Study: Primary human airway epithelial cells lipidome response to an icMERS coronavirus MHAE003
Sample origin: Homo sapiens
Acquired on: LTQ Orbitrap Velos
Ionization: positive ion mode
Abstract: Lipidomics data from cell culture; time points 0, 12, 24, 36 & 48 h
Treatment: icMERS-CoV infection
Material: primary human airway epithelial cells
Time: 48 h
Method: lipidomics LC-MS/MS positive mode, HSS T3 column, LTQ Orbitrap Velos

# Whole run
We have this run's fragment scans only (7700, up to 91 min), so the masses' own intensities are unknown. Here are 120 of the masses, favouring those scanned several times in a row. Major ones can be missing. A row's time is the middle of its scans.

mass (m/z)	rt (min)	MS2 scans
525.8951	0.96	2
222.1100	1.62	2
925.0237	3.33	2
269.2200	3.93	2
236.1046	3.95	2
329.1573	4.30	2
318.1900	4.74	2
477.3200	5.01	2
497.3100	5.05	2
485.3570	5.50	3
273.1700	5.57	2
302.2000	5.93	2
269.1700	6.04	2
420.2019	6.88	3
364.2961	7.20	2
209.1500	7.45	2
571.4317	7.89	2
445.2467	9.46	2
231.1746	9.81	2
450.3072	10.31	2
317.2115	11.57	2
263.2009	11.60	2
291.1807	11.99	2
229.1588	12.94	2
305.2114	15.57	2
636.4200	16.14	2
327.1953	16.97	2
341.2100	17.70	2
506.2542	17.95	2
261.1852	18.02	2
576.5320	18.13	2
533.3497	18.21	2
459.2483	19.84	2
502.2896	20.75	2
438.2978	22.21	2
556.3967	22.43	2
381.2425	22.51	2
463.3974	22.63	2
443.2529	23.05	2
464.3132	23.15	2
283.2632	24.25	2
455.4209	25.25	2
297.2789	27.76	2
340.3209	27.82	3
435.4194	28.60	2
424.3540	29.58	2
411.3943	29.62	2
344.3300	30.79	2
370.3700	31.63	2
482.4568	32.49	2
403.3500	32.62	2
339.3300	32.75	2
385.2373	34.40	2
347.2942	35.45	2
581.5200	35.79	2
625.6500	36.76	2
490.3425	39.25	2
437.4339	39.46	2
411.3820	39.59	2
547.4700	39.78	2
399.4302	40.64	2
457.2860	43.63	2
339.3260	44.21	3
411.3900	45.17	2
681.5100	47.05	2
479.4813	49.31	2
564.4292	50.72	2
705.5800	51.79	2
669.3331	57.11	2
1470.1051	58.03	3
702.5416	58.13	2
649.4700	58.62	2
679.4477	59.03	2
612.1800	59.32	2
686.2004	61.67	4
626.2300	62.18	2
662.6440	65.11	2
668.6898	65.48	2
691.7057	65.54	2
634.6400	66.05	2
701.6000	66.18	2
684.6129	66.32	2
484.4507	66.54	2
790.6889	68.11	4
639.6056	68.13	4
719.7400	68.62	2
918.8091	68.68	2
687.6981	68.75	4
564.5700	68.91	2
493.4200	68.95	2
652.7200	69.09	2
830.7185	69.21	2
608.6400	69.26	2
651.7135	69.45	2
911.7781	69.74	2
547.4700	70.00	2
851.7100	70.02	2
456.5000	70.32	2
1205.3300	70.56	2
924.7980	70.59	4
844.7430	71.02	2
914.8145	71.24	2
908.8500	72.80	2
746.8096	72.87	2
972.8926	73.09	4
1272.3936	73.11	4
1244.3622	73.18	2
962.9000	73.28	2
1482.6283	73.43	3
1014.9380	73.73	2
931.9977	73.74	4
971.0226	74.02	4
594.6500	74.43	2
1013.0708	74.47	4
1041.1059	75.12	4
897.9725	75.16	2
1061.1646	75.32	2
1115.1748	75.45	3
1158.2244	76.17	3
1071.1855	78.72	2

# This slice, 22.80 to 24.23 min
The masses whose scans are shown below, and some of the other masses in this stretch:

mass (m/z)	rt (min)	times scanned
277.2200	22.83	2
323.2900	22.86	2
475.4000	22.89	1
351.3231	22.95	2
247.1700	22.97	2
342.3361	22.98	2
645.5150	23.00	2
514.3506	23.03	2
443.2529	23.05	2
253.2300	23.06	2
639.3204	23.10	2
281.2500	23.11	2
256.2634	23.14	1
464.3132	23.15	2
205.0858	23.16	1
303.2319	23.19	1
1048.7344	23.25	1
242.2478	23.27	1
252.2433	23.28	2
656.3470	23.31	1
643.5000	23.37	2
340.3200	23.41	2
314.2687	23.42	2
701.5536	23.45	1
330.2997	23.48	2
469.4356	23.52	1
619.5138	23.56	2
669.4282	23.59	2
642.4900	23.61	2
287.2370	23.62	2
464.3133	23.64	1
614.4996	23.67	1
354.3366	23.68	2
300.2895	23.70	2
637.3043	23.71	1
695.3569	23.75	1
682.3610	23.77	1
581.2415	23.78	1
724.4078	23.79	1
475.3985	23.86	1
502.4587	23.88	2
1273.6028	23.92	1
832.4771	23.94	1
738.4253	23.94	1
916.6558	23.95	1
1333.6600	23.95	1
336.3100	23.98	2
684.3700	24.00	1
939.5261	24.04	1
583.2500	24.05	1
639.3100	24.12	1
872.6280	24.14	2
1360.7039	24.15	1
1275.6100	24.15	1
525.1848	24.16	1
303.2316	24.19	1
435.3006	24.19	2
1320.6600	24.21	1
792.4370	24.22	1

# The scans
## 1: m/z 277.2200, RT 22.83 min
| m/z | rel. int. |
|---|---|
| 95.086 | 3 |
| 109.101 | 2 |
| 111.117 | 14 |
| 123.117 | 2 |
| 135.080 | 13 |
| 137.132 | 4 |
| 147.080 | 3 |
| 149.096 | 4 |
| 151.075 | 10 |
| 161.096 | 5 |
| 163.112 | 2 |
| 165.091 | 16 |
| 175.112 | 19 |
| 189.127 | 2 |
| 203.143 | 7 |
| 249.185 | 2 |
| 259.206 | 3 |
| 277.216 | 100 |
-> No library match. No formula scored well.

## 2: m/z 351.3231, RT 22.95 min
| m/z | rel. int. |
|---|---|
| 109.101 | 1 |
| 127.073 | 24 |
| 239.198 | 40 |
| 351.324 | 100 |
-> Likely formula C19H38N6 ([M+H]+, ion C19H39N6+). Estimated probability 0.80.
Possible structures for C19H38N6 [M+H]+ (probability):
CC(C)(C)CC(C)(C)Nc1nc(N)nc(NC(C)(C)CC(C)(C)C)n1 (in silico) 18%
none of these 82%
Peaks:
239.198: C11H23N6+ (loss of C8H16)
351.324: precursor

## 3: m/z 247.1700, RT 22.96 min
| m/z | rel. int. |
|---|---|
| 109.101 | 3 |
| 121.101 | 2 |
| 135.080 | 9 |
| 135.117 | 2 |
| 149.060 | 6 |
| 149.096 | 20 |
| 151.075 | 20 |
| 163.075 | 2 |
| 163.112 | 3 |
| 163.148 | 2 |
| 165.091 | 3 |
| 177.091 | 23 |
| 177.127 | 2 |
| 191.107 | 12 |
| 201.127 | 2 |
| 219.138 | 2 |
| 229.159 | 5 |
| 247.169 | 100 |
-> The ion is C16H23O2+. Estimated probability 1.00.
Peaks:
109.101: C8H13+ (loss of C8H10O2)
121.101: C9H13+ (loss of C7H10O2)
135.080: C9H11O+ (loss of C7H12O)
135.117: C10H15+ (loss of C6H8O2)
149.060: C9H9O2+ (loss of C7H14)
149.096: C10H13O+ (loss of C6H10O)
151.075: C9H11O2+ (loss of C7H12)
163.075: C10H11O2+ (loss of C6H12)
163.112: C11H15O+ (loss of C5H8O)
163.148: C12H19+ (loss of C4H4O2)
165.091: C10H13O2+ (loss of C6H10)
177.091: C11H13O2+ (loss of C5H10)
177.127: C12H17O+ (loss of C4H6O)
191.107: C12H15O2+ (loss of C4H8)
201.127: C14H17O+ (loss of C2H6O)
219.138: C14H19O2+ (loss of C2H4)
229.159: C16H21O+ (loss of H2O)
247.169: precursor

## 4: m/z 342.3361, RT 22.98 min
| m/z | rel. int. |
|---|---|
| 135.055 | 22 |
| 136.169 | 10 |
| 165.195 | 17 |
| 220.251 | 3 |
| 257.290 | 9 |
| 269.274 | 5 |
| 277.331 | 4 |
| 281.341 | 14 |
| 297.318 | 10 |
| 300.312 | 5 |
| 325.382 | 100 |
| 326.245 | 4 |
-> Best ion formula, uncertain: C21H44NO2+. Much of the strong signal is not assigned to this ion.

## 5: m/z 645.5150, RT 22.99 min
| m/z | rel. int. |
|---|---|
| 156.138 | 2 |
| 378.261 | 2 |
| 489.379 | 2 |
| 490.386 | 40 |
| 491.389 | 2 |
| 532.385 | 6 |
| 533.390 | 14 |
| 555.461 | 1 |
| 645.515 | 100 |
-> Reads as inorganic or metal-containing ion. A better scan would help confirm this. Estimated probability 0.78.

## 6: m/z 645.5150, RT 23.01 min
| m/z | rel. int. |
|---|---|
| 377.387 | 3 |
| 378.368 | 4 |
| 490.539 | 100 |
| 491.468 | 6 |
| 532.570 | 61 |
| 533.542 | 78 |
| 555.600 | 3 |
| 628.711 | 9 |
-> Reads as inorganic or metal-containing ion. Estimated probability 0.80.

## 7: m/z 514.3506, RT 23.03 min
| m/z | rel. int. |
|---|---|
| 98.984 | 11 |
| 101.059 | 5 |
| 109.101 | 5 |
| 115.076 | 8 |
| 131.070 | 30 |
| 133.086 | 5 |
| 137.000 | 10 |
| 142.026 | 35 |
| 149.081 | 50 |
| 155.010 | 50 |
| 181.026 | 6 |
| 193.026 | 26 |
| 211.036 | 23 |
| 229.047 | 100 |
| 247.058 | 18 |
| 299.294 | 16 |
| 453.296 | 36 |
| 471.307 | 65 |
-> Best ion formula, uncertain: C24H53NO8P+. Estimated probability 0.77.
Peaks:
98.984: H4O4P+
101.059: C5H9O2+
109.101: C8H13+
115.076: C6H11O2+
131.070: C6H11O3+
133.086: C6H13O3+
137.000: C3H6O4P+
149.081: C6H13O4+
155.010: C3H8O5P+
181.026: C5H10O5P+
193.026: C6H10O5P+
211.036: C6H12O6P+
229.047: C6H14O7P+
247.058: C6H16O8P+
299.294: C19H39O2+
453.296: C22H46O7P+ (loss of C2H7NO)
471.307: C22H48O8P+ (loss of C2H5N)

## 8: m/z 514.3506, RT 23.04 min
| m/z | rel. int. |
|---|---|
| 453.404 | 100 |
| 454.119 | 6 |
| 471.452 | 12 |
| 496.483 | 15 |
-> Best ion formula, uncertain: C24H53NO8P+. A better scan would help confirm this. Much of the strong signal is not assigned to this ion.

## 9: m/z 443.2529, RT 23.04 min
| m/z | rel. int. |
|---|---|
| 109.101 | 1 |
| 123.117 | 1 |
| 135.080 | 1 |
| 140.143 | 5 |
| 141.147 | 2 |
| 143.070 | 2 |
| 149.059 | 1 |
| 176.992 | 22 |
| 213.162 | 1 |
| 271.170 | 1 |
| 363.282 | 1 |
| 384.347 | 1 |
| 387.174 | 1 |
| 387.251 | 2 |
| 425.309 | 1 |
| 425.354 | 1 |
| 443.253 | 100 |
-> Best ion formula, uncertain: C21H41NaO6P+. Estimated probability 0.61.
Peaks:
123.117: C9H15+
135.080: C9H11O+
143.070: C7H11O3+
149.059: C9H9O2+
176.992: C3H7NaO5P+
271.170: C18H23O2+
443.253: precursor

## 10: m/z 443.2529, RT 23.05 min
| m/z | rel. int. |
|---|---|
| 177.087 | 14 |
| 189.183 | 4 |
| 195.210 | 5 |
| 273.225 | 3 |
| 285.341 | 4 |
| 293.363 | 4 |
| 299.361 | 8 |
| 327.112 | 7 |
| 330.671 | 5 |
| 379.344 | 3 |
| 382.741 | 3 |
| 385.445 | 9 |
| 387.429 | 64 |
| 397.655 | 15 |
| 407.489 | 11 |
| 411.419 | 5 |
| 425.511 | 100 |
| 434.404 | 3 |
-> Best ion formula, uncertain: C21H41NaO6P+. A better scan would help confirm this.

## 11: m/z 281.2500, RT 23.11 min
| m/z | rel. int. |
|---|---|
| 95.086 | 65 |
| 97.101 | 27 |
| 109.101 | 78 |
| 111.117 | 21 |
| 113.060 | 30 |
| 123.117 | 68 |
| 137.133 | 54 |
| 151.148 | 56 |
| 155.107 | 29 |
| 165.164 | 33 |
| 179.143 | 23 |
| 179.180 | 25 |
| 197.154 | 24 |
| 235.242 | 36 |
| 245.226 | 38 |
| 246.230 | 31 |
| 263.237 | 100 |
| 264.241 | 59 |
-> Best ion formula, uncertain: C18H33O2+. Estimated probability 0.80.
Peaks:
95.086: C7H11+ (loss of C11H22O2)
97.101: C7H13+ (loss of C11H20O2)
109.101: C8H13+ (loss of C10H20O2)
111.117: C8H15+ (loss of C10H18O2)
113.060: C6H9O2+ (loss of C12H24)
123.117: C9H15+ (loss of C9H18O2)
137.133: C10H17+ (loss of C8H16O2)
151.148: C11H19+ (loss of C7H14O2)
155.107: C9H15O2+ (loss of C9H18)
165.164: C12H21+ (loss of C6H12O2)
179.143: C12H19O+ (loss of C6H14O)
179.180: C13H23+ (loss of C5H10O2)
197.154: C12H21O2+ (loss of C6H12)
235.242: C17H31+ (loss of CH2O2)
245.226: C18H29+ (loss of 2 H2O)
263.237: C18H31O+ (loss of H2O)

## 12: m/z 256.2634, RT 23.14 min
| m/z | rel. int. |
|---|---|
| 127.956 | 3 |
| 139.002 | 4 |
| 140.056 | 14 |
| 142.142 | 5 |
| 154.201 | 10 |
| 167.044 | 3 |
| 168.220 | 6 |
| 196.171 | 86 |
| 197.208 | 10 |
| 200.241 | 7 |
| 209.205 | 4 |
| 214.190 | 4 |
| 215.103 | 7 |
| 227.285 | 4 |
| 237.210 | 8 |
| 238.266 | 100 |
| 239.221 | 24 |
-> Best ion formula, uncertain: C16H34NO+. A better scan would help confirm this. Much of the strong signal is not assigned to this ion.

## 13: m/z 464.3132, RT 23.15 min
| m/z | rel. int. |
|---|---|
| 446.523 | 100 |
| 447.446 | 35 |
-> The ion is C23H47NO6P+. A better scan would help confirm this. Much of the strong signal is not assigned to this ion.

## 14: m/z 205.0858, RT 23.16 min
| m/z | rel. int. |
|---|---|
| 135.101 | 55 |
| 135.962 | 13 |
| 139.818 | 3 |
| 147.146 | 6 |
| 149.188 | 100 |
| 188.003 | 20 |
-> Best ion formula, uncertain: C12H13O3+. A better scan would help confirm this. Much of the strong signal is not assigned to this ion.

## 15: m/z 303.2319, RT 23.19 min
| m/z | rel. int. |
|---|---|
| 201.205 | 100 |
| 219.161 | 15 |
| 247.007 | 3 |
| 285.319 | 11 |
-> Best ion formula, uncertain: C20H31O2+. A better scan would help confirm this. Much of the strong signal is not assigned to this ion.

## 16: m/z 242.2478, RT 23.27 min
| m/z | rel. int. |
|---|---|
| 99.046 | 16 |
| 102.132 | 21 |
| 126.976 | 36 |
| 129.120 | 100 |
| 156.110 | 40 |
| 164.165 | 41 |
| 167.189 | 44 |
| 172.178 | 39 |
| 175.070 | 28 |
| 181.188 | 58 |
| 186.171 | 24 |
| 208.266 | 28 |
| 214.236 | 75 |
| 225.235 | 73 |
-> Best ion formula, uncertain: C15H32NO+. A better scan would help confirm this. Much of the strong signal is not assigned to this ion.

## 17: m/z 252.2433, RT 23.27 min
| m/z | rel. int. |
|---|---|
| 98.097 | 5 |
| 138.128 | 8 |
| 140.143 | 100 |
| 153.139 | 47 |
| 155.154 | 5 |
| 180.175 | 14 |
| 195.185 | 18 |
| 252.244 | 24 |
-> Likely formula C15H29N3 ([M+H]+, ion C15H30N3+). Estimated probability 0.98.
Peaks:
98.097: C6H12N+ (loss of C9H18N2)
138.128: C9H16N+ (loss of C6H14N2)
140.143: C9H18N+ (loss of C6H12N2)
153.139: C9H17N2+ (loss of C6H13N)
155.154: C9H19N2+ (loss of C6H11N)
180.175: C12H22N+ (loss of C3H8N2)
195.185: C12H23N2+ (loss of C3H7N)
252.244: precursor

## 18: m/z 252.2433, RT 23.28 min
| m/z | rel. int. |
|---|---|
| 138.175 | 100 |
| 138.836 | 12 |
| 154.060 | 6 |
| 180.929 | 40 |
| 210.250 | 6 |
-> The ion is C15H30N3+. A better scan would help confirm this. Much of the strong signal is not assigned to this ion.

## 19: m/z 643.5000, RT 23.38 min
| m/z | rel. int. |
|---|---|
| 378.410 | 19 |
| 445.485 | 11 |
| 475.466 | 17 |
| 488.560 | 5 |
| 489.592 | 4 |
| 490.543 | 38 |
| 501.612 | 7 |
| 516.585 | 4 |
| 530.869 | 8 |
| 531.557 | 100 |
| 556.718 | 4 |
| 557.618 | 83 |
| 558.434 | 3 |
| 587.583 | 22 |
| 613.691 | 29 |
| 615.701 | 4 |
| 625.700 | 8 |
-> Reads as inorganic or metal-containing ion. A better scan would help confirm this. Estimated probability 0.74.

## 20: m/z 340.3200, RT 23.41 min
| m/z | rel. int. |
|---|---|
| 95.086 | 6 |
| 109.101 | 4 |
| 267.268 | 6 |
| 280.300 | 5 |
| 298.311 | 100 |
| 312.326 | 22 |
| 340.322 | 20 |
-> The ion is C21H42NO2+. Estimated probability 1.00.
Possible structures for C21H41NO2 [M+H]+ (probability):
N-acetyl-N-methyloctadecanamide, CCCCCCCCCCCCCCCCCC(=O)N(C)C(C)=O 10%
none of these 90%
Peaks:
95.086: C7H11+
109.101: C8H13+
267.268: C18H35O+ (loss of C3H7NO)
280.300: C19H38N+ (loss of C2H4O2)
298.311: C19H40NO+ (loss of C2H2O)
312.326: C20H42NO+ (loss of CO)
340.322: precursor

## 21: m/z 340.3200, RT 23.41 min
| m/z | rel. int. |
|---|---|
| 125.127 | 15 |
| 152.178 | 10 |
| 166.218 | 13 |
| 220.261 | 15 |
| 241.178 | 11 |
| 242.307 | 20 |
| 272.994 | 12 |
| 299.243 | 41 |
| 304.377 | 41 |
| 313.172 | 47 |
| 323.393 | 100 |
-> The ion is C21H42NO2+. A better scan would help confirm this. Much of the strong signal is not assigned to this ion.

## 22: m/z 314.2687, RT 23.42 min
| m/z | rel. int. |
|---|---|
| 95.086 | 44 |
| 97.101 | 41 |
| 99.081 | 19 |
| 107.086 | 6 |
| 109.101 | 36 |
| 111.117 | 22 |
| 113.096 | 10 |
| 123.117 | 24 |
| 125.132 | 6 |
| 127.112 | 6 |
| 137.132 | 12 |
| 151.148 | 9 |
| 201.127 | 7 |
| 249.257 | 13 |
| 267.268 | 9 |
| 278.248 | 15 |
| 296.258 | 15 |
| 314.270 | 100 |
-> Likely formula C18H35NO3 ([M+H]+, ion C18H36NO3+). Estimated probability 0.82.
Peaks:
95.086: C7H11+
97.101: C7H13+
99.081: C6H11O+
107.086: C8H11+
109.101: C8H13+
111.117: C8H15+
113.096: C7H13O+
123.117: C9H15+ (loss of C9H21NO3)
125.132: C9H17+ (loss of C9H19NO3)
127.112: C8H15O+ (loss of C10H21NO2)
137.132: C10H17+ (loss of C8H19NO3)
151.148: C11H19+ (loss of C7H17NO3)
278.248: C18H32NO+ (loss of 2 H2O)
296.258: C18H34NO2+ (loss of H2O)
314.270: precursor

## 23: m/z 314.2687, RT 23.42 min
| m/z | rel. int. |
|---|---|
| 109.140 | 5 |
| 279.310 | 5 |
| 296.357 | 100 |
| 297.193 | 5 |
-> Best ion formula, uncertain: C18H36NO3+. Much of the strong signal is not assigned to this ion.

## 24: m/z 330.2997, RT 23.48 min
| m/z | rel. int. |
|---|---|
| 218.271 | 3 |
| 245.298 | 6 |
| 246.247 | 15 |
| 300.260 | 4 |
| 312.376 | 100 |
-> The ion is C19H40NO3+. Much of the strong signal is not assigned to this ion.

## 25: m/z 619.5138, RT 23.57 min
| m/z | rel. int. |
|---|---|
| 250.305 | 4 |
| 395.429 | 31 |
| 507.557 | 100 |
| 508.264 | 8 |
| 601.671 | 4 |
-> Reads as inorganic or metal-containing ion. A better scan would help confirm this. Estimated probability 0.78.

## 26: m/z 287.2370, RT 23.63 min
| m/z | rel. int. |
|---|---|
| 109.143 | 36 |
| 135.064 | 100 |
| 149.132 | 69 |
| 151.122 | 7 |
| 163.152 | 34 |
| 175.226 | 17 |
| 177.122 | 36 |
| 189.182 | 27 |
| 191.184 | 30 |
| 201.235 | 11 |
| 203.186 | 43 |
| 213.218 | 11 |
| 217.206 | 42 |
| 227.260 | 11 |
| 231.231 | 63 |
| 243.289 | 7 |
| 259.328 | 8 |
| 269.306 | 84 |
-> The ion is C20H31O+. A better scan would help confirm this. Much of the strong signal is not assigned to this ion.

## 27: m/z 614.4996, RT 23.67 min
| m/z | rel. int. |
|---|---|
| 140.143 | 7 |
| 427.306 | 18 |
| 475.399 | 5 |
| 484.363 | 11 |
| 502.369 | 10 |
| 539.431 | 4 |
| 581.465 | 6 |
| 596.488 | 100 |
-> Formula only (level 4): C35H67NO7, [M+H]+.
Peaks:
140.143: C9H18N+
427.306: C24H43O6+ (loss of C11H25NO)
475.399: C27H55O6+ (loss of C8H13NO)
484.363: C27H50NO6+ (loss of C8H18O)
596.488: C35H66NO6+ (loss of H2O)

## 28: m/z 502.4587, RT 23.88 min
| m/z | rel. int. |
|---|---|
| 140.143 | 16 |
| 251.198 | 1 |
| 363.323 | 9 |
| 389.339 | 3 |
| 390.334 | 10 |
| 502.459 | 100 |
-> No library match. Formula candidates: C33H60NO2+, score 0.44. Fragments with one fitting formula: 140.143 C9H18N+.

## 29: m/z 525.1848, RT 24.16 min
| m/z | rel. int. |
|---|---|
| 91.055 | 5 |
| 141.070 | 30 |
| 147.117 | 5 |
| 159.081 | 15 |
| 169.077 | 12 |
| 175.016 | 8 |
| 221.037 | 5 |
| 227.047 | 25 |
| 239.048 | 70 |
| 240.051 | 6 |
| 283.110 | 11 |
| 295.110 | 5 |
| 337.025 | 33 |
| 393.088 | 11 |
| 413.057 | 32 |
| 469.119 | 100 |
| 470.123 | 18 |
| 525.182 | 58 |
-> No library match. No formula scored well. Fragments with one fitting formula: 141.070 C11H9+, 91.055 C7H7+.

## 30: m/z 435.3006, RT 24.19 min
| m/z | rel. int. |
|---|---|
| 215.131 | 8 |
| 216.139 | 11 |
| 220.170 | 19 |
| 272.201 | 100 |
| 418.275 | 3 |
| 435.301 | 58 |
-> Likely formula C28H38N2O2 ([M+H]+, ion C28H39N2O2+). Estimated probability 0.89.
Peaks:
216.139: C14H18NO+
220.170: C14H22NO+
272.201: C18H26NO+ (loss of C10H13NO)
435.301: precursor

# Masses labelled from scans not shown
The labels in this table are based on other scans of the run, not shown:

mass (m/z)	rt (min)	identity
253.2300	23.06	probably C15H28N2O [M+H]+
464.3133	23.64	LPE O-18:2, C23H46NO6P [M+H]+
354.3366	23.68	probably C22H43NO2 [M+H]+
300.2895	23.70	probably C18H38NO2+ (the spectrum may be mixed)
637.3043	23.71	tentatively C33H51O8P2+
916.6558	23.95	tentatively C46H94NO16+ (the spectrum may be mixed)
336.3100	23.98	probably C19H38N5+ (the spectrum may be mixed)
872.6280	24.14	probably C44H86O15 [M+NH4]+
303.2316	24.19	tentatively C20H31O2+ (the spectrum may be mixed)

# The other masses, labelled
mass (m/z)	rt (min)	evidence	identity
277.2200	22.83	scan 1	no label
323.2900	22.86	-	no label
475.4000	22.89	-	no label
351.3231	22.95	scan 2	probably C19H38N6 [M+H]+
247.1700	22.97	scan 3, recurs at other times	C16H23O2+ (perhaps background, or a peak's tail)
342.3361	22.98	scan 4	tentatively C21H44NO2+ (the spectrum may be mixed)
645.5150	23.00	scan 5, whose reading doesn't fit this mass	no label
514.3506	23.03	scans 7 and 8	tentatively C24H53NO8P+
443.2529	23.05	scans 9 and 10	tentatively C21H41NaO6P+
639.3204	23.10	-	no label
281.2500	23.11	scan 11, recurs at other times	tentatively C18H33O2+ (perhaps background, or a peak's tail)
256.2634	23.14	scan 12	tentatively C16H34NO+ (the spectrum may be mixed)
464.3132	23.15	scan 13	probably C23H47NO6P+ (the spectrum may be mixed)
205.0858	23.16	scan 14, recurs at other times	tentatively C12H13O3+ (the spectrum may be mixed) (perhaps background, or a peak's tail)
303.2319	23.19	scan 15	tentatively C20H31O2+ (the spectrum may be mixed)
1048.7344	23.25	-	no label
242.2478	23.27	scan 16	tentatively C15H32NO+ (the spectrum may be mixed)
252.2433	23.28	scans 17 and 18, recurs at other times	probably C15H29N3 [M+H]+ (perhaps background, or a peak's tail)
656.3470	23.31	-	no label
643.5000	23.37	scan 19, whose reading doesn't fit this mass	no label
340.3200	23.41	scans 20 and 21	C21H42NO2+
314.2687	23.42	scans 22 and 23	probably C18H35NO3 [M+H]+
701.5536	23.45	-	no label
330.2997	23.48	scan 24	probably C19H40NO3+ (the spectrum may be mixed)
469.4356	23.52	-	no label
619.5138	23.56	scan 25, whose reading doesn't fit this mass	no label
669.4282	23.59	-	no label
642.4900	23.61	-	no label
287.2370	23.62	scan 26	probably C20H31O+ (the spectrum may be mixed)
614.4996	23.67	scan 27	probably C35H67NO7 [M+H]+
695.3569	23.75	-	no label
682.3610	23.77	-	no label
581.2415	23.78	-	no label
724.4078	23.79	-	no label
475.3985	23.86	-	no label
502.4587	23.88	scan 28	no label
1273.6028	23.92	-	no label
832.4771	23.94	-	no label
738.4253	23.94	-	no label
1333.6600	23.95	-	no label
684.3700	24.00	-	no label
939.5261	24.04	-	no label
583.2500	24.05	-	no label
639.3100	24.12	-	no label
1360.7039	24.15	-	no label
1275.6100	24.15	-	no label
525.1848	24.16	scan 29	no label
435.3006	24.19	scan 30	probably C28H38N2O2 [M+H]+
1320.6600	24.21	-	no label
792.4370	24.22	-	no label